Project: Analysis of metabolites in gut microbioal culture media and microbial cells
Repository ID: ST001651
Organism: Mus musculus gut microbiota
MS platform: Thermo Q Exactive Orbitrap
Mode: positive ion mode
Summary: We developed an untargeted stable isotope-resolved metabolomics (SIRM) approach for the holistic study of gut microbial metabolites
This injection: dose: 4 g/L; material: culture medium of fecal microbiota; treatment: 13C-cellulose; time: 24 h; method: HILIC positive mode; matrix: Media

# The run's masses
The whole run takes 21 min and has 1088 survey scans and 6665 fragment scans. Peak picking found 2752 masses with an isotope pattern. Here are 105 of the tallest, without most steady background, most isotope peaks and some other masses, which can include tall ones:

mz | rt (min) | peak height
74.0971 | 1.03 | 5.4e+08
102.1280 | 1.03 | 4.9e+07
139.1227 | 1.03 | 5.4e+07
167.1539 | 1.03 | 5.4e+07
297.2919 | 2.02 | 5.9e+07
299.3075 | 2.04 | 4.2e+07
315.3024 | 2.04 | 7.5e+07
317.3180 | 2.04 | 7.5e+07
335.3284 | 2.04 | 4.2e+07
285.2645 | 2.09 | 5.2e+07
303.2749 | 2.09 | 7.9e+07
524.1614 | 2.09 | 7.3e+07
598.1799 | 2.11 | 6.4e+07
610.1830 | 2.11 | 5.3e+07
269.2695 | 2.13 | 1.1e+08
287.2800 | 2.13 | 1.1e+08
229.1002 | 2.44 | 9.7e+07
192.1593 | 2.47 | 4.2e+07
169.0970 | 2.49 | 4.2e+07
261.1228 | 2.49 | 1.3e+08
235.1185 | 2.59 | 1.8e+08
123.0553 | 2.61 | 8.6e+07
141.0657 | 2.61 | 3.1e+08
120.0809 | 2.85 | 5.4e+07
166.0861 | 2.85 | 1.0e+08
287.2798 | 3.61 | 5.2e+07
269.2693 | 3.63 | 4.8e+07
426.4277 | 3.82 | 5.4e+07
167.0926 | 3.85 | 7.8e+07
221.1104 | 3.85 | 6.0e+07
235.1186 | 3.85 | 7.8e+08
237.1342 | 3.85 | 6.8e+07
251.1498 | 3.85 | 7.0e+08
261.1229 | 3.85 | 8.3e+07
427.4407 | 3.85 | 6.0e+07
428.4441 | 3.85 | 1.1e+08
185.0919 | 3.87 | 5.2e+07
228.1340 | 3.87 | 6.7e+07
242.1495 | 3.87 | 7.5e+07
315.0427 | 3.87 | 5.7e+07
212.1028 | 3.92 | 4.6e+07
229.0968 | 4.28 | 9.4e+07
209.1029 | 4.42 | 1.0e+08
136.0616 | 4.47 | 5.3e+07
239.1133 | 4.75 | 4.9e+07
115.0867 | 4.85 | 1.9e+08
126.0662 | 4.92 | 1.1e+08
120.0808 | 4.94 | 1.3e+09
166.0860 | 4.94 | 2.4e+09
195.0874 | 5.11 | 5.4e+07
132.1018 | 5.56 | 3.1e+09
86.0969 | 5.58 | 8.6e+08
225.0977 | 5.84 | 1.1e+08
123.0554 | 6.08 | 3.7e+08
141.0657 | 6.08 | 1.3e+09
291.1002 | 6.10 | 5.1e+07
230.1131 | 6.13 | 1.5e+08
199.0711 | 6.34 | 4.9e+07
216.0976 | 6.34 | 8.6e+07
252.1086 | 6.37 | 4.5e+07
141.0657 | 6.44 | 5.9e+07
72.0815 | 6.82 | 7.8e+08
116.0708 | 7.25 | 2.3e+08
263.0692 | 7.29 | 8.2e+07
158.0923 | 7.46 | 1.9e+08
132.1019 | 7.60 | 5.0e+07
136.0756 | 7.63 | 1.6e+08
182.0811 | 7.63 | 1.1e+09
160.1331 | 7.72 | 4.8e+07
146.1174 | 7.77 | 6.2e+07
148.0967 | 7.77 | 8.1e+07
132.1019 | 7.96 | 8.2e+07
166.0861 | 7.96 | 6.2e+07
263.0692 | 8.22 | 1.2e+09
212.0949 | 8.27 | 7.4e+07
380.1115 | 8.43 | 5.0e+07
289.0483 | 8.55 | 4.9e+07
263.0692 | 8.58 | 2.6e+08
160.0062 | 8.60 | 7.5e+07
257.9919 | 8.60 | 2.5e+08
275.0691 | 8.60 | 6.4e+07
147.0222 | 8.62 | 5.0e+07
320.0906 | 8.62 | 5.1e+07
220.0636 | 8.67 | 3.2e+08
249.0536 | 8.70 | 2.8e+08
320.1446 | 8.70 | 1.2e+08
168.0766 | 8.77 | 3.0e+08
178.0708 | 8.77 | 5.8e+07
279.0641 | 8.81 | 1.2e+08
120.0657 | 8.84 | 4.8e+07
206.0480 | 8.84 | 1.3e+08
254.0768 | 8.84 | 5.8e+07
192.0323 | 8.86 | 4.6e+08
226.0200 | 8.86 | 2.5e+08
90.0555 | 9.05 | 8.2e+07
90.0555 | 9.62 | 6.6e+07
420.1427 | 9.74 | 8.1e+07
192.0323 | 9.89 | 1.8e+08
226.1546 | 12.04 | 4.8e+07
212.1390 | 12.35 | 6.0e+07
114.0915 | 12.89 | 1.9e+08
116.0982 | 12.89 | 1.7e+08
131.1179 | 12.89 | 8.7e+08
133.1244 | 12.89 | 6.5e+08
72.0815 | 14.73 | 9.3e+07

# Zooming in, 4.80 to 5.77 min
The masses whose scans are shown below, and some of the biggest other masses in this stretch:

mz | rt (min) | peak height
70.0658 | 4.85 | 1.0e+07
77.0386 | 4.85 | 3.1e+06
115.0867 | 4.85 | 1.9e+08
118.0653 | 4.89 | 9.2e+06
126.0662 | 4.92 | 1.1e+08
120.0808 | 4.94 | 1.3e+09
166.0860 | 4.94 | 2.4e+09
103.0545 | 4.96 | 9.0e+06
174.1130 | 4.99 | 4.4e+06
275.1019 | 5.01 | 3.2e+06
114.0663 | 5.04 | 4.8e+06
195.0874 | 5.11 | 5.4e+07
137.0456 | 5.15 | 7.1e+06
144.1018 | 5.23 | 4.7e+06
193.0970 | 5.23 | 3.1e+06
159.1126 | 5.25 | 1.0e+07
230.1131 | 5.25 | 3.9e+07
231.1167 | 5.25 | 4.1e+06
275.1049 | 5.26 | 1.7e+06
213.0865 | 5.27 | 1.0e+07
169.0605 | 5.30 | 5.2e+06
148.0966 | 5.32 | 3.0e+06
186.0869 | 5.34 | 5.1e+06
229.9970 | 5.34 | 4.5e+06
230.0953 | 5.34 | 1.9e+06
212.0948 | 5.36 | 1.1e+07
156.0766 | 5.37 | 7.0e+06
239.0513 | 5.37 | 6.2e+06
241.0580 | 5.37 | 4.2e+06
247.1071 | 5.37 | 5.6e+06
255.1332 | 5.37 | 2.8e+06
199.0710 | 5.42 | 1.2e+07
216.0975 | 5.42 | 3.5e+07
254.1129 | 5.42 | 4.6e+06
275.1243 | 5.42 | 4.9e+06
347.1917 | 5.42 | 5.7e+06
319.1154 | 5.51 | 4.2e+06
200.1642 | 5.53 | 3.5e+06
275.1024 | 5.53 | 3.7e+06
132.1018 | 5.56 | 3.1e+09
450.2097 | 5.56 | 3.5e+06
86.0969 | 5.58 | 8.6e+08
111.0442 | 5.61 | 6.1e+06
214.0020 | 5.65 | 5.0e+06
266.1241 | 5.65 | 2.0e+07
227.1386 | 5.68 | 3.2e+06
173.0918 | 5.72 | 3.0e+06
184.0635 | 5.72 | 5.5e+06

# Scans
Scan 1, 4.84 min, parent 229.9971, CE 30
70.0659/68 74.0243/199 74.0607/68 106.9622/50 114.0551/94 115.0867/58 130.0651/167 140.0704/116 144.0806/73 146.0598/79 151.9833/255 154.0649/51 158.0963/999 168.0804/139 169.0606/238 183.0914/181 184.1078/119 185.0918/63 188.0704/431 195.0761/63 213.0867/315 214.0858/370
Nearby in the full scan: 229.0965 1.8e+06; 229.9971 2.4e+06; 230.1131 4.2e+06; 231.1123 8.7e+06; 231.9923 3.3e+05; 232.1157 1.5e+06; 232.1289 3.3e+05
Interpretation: Fragments with one fitting formula: 74.0607 C3H8NO+, 74.0243 C2H4NO2+. The spectrum may be mixed.

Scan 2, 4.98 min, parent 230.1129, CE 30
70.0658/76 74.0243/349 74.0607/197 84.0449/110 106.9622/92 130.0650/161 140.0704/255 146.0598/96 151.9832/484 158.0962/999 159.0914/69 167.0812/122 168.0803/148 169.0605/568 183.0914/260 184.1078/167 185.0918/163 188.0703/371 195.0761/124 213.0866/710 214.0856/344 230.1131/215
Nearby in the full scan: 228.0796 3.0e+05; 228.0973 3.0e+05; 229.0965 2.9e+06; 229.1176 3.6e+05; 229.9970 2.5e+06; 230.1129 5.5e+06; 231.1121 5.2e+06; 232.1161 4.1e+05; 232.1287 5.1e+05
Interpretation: Ion formula probably C9H16N3O4+.

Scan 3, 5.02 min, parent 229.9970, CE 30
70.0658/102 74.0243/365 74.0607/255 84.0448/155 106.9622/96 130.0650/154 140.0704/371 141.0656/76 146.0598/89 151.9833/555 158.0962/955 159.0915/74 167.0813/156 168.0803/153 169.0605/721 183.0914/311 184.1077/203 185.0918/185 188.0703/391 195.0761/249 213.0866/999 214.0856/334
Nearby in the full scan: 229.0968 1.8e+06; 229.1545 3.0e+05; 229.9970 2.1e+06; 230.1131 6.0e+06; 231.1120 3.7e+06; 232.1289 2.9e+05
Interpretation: Fragments with one fitting formula: 74.0607 C3H8NO+, 74.0243 C2H4NO2+. The spectrum may be mixed.

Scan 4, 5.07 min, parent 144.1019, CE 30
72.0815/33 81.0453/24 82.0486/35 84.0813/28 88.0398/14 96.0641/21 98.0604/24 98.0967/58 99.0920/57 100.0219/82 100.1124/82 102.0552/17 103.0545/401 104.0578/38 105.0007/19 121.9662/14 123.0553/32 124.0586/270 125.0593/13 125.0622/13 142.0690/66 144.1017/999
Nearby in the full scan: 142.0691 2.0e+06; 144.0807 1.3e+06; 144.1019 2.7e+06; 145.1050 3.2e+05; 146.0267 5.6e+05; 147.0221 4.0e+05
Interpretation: Ion formula C7H14NO2+; adduct and structure open.

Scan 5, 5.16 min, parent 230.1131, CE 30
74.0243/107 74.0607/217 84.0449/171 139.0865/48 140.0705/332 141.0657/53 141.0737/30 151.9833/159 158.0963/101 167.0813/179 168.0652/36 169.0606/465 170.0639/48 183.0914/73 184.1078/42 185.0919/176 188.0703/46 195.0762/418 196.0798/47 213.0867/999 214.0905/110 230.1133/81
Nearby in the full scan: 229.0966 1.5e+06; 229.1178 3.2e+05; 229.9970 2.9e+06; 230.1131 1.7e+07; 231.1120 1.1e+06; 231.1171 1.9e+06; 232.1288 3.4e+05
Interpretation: Ion formula probably C9H16N3O4+.
Peak formulas, by exact mass:
230.1133 precursor
213.0867 C9H13N2O4+ (NH3 lost)
195.0762 C9H11N2O3+ (H2O + NH3 lost)
185.0919 C8H13N2O3+ (CH3NO lost)
184.1078 C8H14N3O2+ (CH2O2 lost)
169.0606 C7H9N2O3+ (C2H7NO lost)
167.0813 C8H11N2O2+ (CH5NO2 lost)
141.0657 C6H9N2O2+ (C3H7NO2 lost)
140.0705 C7H10NO2+ (C2H6N2O2 lost)
139.0865 C7H11N2O+ (C2H5NO3 lost)
84.0449 C4H6NO+ (C5H10N2O3 lost)
74.0607 C3H8NO+ (C6H8N2O3 lost)
74.0243 C2H4NO2+ (C7H12N2O2 lost)

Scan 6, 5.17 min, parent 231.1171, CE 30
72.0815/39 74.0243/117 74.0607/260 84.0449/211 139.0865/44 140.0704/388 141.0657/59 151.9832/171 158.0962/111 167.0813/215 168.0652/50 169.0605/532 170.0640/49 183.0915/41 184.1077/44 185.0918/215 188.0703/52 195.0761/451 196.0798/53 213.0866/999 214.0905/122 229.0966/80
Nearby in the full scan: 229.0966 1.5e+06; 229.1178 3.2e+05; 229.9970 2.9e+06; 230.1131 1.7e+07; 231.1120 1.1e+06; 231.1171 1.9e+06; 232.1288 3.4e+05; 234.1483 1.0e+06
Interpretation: Ion formula probably C9H16N3O4+. What was isolated is the M+1 isotope of that ion.

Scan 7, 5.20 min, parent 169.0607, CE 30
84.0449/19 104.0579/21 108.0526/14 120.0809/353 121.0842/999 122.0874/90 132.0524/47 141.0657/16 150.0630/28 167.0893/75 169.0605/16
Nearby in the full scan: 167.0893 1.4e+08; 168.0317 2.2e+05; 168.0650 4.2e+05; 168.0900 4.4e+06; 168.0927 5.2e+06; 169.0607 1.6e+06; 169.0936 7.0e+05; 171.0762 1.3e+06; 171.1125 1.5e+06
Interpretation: Ion formula C7H9N2O3+; adduct and structure open. This ion alone may not settle the call. Some main peaks are unassigned, so the spectrum may be mixed.

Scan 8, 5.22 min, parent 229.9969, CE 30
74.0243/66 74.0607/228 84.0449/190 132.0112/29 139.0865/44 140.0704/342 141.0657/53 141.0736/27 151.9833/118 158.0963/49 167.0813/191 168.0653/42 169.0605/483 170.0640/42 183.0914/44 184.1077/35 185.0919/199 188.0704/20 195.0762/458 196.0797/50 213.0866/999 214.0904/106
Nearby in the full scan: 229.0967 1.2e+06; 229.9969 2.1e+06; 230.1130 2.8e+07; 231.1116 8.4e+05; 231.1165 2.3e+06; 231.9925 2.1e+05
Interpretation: Fragments with one fitting formula: 74.0607 C3H8NO+, 74.0243 C2H4NO2+. The spectrum may be mixed.

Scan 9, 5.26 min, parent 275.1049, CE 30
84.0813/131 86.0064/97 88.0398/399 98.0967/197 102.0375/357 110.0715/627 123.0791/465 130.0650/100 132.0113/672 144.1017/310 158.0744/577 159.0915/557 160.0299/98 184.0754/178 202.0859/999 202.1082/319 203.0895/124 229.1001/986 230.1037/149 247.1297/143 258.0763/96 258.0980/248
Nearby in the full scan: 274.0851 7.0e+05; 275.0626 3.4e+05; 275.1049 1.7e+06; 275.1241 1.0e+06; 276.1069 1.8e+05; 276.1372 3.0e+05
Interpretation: Precursor loses CH2O2 to 229.1001. Fragments with one fitting formula: 159.0915 C10H11N2+, 130.0650 C9H8N+, 110.0715 C5H8N3+, 98.0967 C6H12N+, 88.0398 C3H6NO2+, 84.0813 C5H10N+.

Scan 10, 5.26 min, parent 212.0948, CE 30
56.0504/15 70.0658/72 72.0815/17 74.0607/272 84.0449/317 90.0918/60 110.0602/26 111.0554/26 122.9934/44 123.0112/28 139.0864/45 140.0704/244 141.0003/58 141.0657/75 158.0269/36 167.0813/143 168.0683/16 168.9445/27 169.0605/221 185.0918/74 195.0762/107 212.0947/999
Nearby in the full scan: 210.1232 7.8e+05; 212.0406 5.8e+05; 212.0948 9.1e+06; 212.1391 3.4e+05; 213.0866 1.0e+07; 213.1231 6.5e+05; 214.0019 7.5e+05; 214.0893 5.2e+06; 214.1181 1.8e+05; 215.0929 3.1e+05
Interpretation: Ion formula probably C7H18NO4S+. The call may need more than this one scan.
Peak formulas, by exact mass:
212.0947 precursor
168.0683 C5H14NO3S+ (C2H4O lost)
140.0704 C7H10NO2+
123.0112 C3H7O3S+ (C4H11NO lost)
110.0602 C6H8NO+
90.0918 C4H12NO+ (C3H6O3S lost)
84.0449 C4H6NO+
74.0607 C3H8NO+ (C4H10O3S lost)
72.0815 C4H10N+ (C3H8O4S lost)
70.0658 C4H8N+
56.0504 C3H6N+
Possible structures for C7H17NO4S [M+H]+ (probability):
41% C[N+](C)(CCO)CCCS(=O)(=O)[O-]
59% none of these

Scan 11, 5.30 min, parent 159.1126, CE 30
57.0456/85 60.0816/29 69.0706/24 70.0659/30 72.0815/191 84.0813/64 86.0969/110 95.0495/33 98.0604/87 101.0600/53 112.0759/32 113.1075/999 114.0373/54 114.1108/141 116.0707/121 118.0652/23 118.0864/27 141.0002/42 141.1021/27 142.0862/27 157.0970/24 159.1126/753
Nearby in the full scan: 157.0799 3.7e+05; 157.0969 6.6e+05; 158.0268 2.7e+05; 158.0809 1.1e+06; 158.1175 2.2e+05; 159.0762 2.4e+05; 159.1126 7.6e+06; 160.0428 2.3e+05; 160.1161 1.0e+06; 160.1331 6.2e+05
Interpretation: Likely formula C7H14N2O2 ([M+H]+, ion C7H15N2O2+).
Peak formulas, by exact mass:
159.1126 precursor
116.0707 C5H10NO2+ (C2H5N lost)
113.1075 C6H13N2+ (CH2O2 lost)
101.0600 C5H9O2+ (C2H6N2 lost)
98.0604 C5H8NO+ (C2H7NO lost)
86.0969 C5H12N+ (C2H3NO2 lost)
84.0813 C5H10N+ (C2H5NO2 lost)
72.0815 C4H10N+ (C3H5NO2 lost)
57.0456 C2H5N2+ (C5H10O2 lost)
Possible structures for C7H14N2O2 [M+H]+ (probability):
10% diazocane-3-carboxylic acid, O=C(O)C1CCCCCNN1
90% none of these

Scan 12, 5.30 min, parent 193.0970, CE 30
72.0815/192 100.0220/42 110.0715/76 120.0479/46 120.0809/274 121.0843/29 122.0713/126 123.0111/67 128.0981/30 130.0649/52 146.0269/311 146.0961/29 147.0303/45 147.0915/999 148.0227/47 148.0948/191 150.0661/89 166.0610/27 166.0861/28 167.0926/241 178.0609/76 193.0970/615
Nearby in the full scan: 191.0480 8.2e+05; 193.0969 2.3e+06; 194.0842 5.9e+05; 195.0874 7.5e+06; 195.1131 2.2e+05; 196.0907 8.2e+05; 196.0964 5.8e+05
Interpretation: Ion formula probably C10H13N2O2+.
Peak formulas, by exact mass:
193.0970 precursor
147.0915 C9H11N2+ (CH2O2 lost)
130.0649 C9H8N+ (CH5NO2 lost)
120.0809 C8H10N+ (C2H3NO2 lost)
72.0815 C4H10N+ (C6H3NO2 lost)

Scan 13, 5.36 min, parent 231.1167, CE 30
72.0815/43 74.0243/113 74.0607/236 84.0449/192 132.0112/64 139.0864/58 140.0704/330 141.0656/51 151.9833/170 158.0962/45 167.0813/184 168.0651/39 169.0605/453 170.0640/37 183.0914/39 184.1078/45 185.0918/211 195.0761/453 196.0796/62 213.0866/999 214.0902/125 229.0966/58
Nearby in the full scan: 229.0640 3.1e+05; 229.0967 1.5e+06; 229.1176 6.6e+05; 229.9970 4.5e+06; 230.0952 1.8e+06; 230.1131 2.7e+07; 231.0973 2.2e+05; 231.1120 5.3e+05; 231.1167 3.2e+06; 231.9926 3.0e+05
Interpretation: Ion formula probably C9H16N3O4+. What was isolated is the M+1 isotope of that ion.

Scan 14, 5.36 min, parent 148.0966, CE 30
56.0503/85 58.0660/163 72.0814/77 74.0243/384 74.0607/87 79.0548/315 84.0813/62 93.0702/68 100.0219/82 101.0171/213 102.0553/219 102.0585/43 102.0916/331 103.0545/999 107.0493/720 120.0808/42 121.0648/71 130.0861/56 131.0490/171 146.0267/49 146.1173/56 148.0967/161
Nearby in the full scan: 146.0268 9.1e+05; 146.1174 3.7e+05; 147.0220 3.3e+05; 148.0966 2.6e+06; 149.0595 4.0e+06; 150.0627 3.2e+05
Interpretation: Ion formula C6H14NO3+; adduct and structure open. Some main peaks are unassigned, so the spectrum may be mixed.

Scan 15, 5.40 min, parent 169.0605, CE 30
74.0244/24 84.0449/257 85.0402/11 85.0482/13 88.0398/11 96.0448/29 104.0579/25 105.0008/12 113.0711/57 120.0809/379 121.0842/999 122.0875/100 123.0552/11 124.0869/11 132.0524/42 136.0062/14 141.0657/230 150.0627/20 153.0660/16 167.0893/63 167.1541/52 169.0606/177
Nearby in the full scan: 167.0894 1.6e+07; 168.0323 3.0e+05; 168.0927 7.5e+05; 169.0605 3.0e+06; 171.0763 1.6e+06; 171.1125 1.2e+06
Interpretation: Ion formula C7H9N2O3+; adduct and structure open. This ion alone may not settle the call. Some main peaks are unassigned, so the spectrum may be mixed.

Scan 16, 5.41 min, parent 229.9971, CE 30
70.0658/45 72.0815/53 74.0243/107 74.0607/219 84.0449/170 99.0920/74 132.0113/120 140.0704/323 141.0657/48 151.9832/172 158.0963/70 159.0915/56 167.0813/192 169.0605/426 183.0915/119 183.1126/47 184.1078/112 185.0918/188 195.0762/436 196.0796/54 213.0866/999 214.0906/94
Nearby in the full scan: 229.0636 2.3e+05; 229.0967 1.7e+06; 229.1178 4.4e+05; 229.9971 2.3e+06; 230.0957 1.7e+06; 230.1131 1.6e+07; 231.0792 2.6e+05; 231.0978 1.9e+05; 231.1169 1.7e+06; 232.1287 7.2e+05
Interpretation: Fragments with one fitting formula: 74.0607 C3H8NO+, 74.0243 C2H4NO2+. The spectrum may be mixed.

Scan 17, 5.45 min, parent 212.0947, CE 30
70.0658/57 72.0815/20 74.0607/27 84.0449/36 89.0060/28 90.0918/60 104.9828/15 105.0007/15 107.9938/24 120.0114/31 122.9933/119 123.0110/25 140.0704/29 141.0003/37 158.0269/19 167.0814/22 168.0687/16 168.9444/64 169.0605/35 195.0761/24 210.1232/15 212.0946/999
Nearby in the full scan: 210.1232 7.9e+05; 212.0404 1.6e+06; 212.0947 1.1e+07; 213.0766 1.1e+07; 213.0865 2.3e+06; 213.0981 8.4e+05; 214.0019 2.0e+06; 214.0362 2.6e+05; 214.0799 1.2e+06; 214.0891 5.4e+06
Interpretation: Ion formula probably C7H18NO4S+. The call may need more than this one scan.

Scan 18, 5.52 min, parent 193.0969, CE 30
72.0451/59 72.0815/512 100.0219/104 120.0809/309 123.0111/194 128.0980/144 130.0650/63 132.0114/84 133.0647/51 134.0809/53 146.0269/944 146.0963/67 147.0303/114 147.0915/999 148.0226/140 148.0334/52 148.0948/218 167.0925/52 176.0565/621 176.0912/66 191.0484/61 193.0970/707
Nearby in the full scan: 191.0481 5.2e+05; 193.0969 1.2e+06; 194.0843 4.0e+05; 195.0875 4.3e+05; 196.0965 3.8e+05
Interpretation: Ion formula probably C10H13N2O2+.

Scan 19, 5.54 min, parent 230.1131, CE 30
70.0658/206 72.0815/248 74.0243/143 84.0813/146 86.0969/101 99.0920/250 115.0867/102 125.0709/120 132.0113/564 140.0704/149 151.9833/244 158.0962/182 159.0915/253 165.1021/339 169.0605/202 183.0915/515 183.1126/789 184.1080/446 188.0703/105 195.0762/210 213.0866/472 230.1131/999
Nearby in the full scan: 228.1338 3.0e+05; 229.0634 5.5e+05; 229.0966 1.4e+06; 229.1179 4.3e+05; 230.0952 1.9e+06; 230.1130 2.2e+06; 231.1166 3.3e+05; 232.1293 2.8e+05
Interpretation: Ion formula probably C9H16N3O4+. This scan alone may not settle the call.
Peak formulas, by exact mass:
230.1131 precursor
213.0866 C9H13N2O4+ (NH3 lost)
195.0762 C9H11N2O3+ (H2O + NH3 lost)
184.1080 C8H14N3O2+ (CH2O2 lost)
169.0605 C7H9N2O3+ (C2H7NO lost)
140.0704 C7H10NO2+ (C2H6N2O2 lost)
125.0709 C6H9N2O+ (C3H7NO3 lost)
115.0867 C5H11N2O+ (C4H5NO3 lost)
99.0920 C5H11N2+ (C4H5NO4 lost)
86.0969 C5H12N+ (C4H4N2O4 lost)
84.0813 C5H10N+ (C4H6N2O4 lost)
74.0243 C2H4NO2+ (C7H12N2O2 lost)
72.0815 C4H10N+ (C5H6N2O4 lost)
70.0658 C4H8N+ (C5H8N2O4 lost)

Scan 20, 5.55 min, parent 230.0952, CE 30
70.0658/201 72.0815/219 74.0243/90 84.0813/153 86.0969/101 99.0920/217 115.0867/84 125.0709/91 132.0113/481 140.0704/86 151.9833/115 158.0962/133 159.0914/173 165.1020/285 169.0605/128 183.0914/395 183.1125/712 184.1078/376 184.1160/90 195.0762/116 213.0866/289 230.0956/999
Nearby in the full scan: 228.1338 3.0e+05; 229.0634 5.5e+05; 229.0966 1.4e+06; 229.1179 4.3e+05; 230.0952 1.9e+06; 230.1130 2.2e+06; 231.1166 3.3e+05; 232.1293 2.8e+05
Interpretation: Fragments with one fitting formula: 125.0709 C6H9N2O+, 115.0867 C5H11N2O+, 99.0920 C5H11N2+, 86.0969 C5H12N+, 84.0813 C5H10N+, 74.0243 C2H4NO2+, 72.0815 C4H10N+, 70.0658 C4H8N+. The spectrum may be mixed.

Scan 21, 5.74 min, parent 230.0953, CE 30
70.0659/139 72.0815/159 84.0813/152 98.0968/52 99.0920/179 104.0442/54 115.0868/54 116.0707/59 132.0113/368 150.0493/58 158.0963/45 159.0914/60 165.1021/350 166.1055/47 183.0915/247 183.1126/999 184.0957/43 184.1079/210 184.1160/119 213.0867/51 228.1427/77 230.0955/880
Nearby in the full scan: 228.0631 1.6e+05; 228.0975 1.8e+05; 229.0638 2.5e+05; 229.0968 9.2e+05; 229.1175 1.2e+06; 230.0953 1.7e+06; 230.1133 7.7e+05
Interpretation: Tentative formulas, best first: C9H16N3O2S+ 0.48. Fragments with one fitting formula: 116.0707 C5H10NO2+, 115.0868 C5H11N2O+, 99.0920 C5H11N2+, 98.0968 C6H12N+, 84.0813 C5H10N+, 72.0815 C4H10N+, 70.0659 C4H8N+.

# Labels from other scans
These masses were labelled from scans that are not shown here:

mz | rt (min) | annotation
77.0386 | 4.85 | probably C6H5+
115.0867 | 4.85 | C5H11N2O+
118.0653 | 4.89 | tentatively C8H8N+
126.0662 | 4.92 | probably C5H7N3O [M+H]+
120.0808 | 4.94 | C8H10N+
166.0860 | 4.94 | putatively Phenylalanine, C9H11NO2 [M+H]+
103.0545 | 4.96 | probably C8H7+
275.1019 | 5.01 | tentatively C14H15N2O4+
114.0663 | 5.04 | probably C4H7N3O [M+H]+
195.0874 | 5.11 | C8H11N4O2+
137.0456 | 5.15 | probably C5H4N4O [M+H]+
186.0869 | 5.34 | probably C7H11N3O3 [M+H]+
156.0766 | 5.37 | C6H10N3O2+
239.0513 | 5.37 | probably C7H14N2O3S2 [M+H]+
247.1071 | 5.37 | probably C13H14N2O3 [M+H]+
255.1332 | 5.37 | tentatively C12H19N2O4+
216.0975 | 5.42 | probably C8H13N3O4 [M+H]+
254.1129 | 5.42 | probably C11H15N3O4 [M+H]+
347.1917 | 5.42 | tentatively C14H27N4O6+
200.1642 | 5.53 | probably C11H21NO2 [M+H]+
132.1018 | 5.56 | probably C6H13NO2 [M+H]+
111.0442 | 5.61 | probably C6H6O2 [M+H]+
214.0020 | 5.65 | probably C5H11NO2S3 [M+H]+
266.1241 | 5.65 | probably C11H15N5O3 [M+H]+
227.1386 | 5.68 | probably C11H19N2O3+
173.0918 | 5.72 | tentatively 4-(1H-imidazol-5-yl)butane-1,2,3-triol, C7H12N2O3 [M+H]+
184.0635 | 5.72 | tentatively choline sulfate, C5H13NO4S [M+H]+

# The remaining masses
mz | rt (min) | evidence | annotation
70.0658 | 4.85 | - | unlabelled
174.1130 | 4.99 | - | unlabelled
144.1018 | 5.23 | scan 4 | probably C7H14NO2+
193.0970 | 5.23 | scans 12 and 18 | tentatively C10H13N2O2+
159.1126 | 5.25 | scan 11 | probably C7H14N2O2 [M+H]+
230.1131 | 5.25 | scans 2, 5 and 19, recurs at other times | tentatively C9H16N3O4+ (perhaps background, or a peak's tail)
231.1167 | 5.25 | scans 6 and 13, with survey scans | probably an isotope peak of 230.1131
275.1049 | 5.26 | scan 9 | unlabelled
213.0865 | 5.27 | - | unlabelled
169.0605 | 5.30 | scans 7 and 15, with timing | probably [M+H-NH3]+ of the molecule that gives 186.0869 (C7H11N3O3)
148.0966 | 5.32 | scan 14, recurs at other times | probably C6H14NO3+ (the spectrum may be mixed) (perhaps background, or a peak's tail)
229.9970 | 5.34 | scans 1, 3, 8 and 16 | unlabelled
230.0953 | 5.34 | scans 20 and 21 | unlabelled
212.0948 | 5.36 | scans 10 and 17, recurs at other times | tentatively C7H18NO4S+ (perhaps background, or a peak's tail)
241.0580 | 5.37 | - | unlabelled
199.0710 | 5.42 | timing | probably [M+H-NH3]+ of the molecule that gives 216.0975 (C8H13N3O4)
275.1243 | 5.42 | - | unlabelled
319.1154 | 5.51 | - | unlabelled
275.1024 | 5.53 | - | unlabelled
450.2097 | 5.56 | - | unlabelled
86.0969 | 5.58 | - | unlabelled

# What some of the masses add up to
- At 5.34 min, 2 masses probably come from one molecule, C7H11N3O3: 186.0869 [M+H]+ and 169.0605 [M+H-NH3]+.
- At 5.42 min, 2 masses probably come from one molecule, C8H13N3O4: 216.0975 [M+H]+ and 199.0710 [M+H-NH3]+.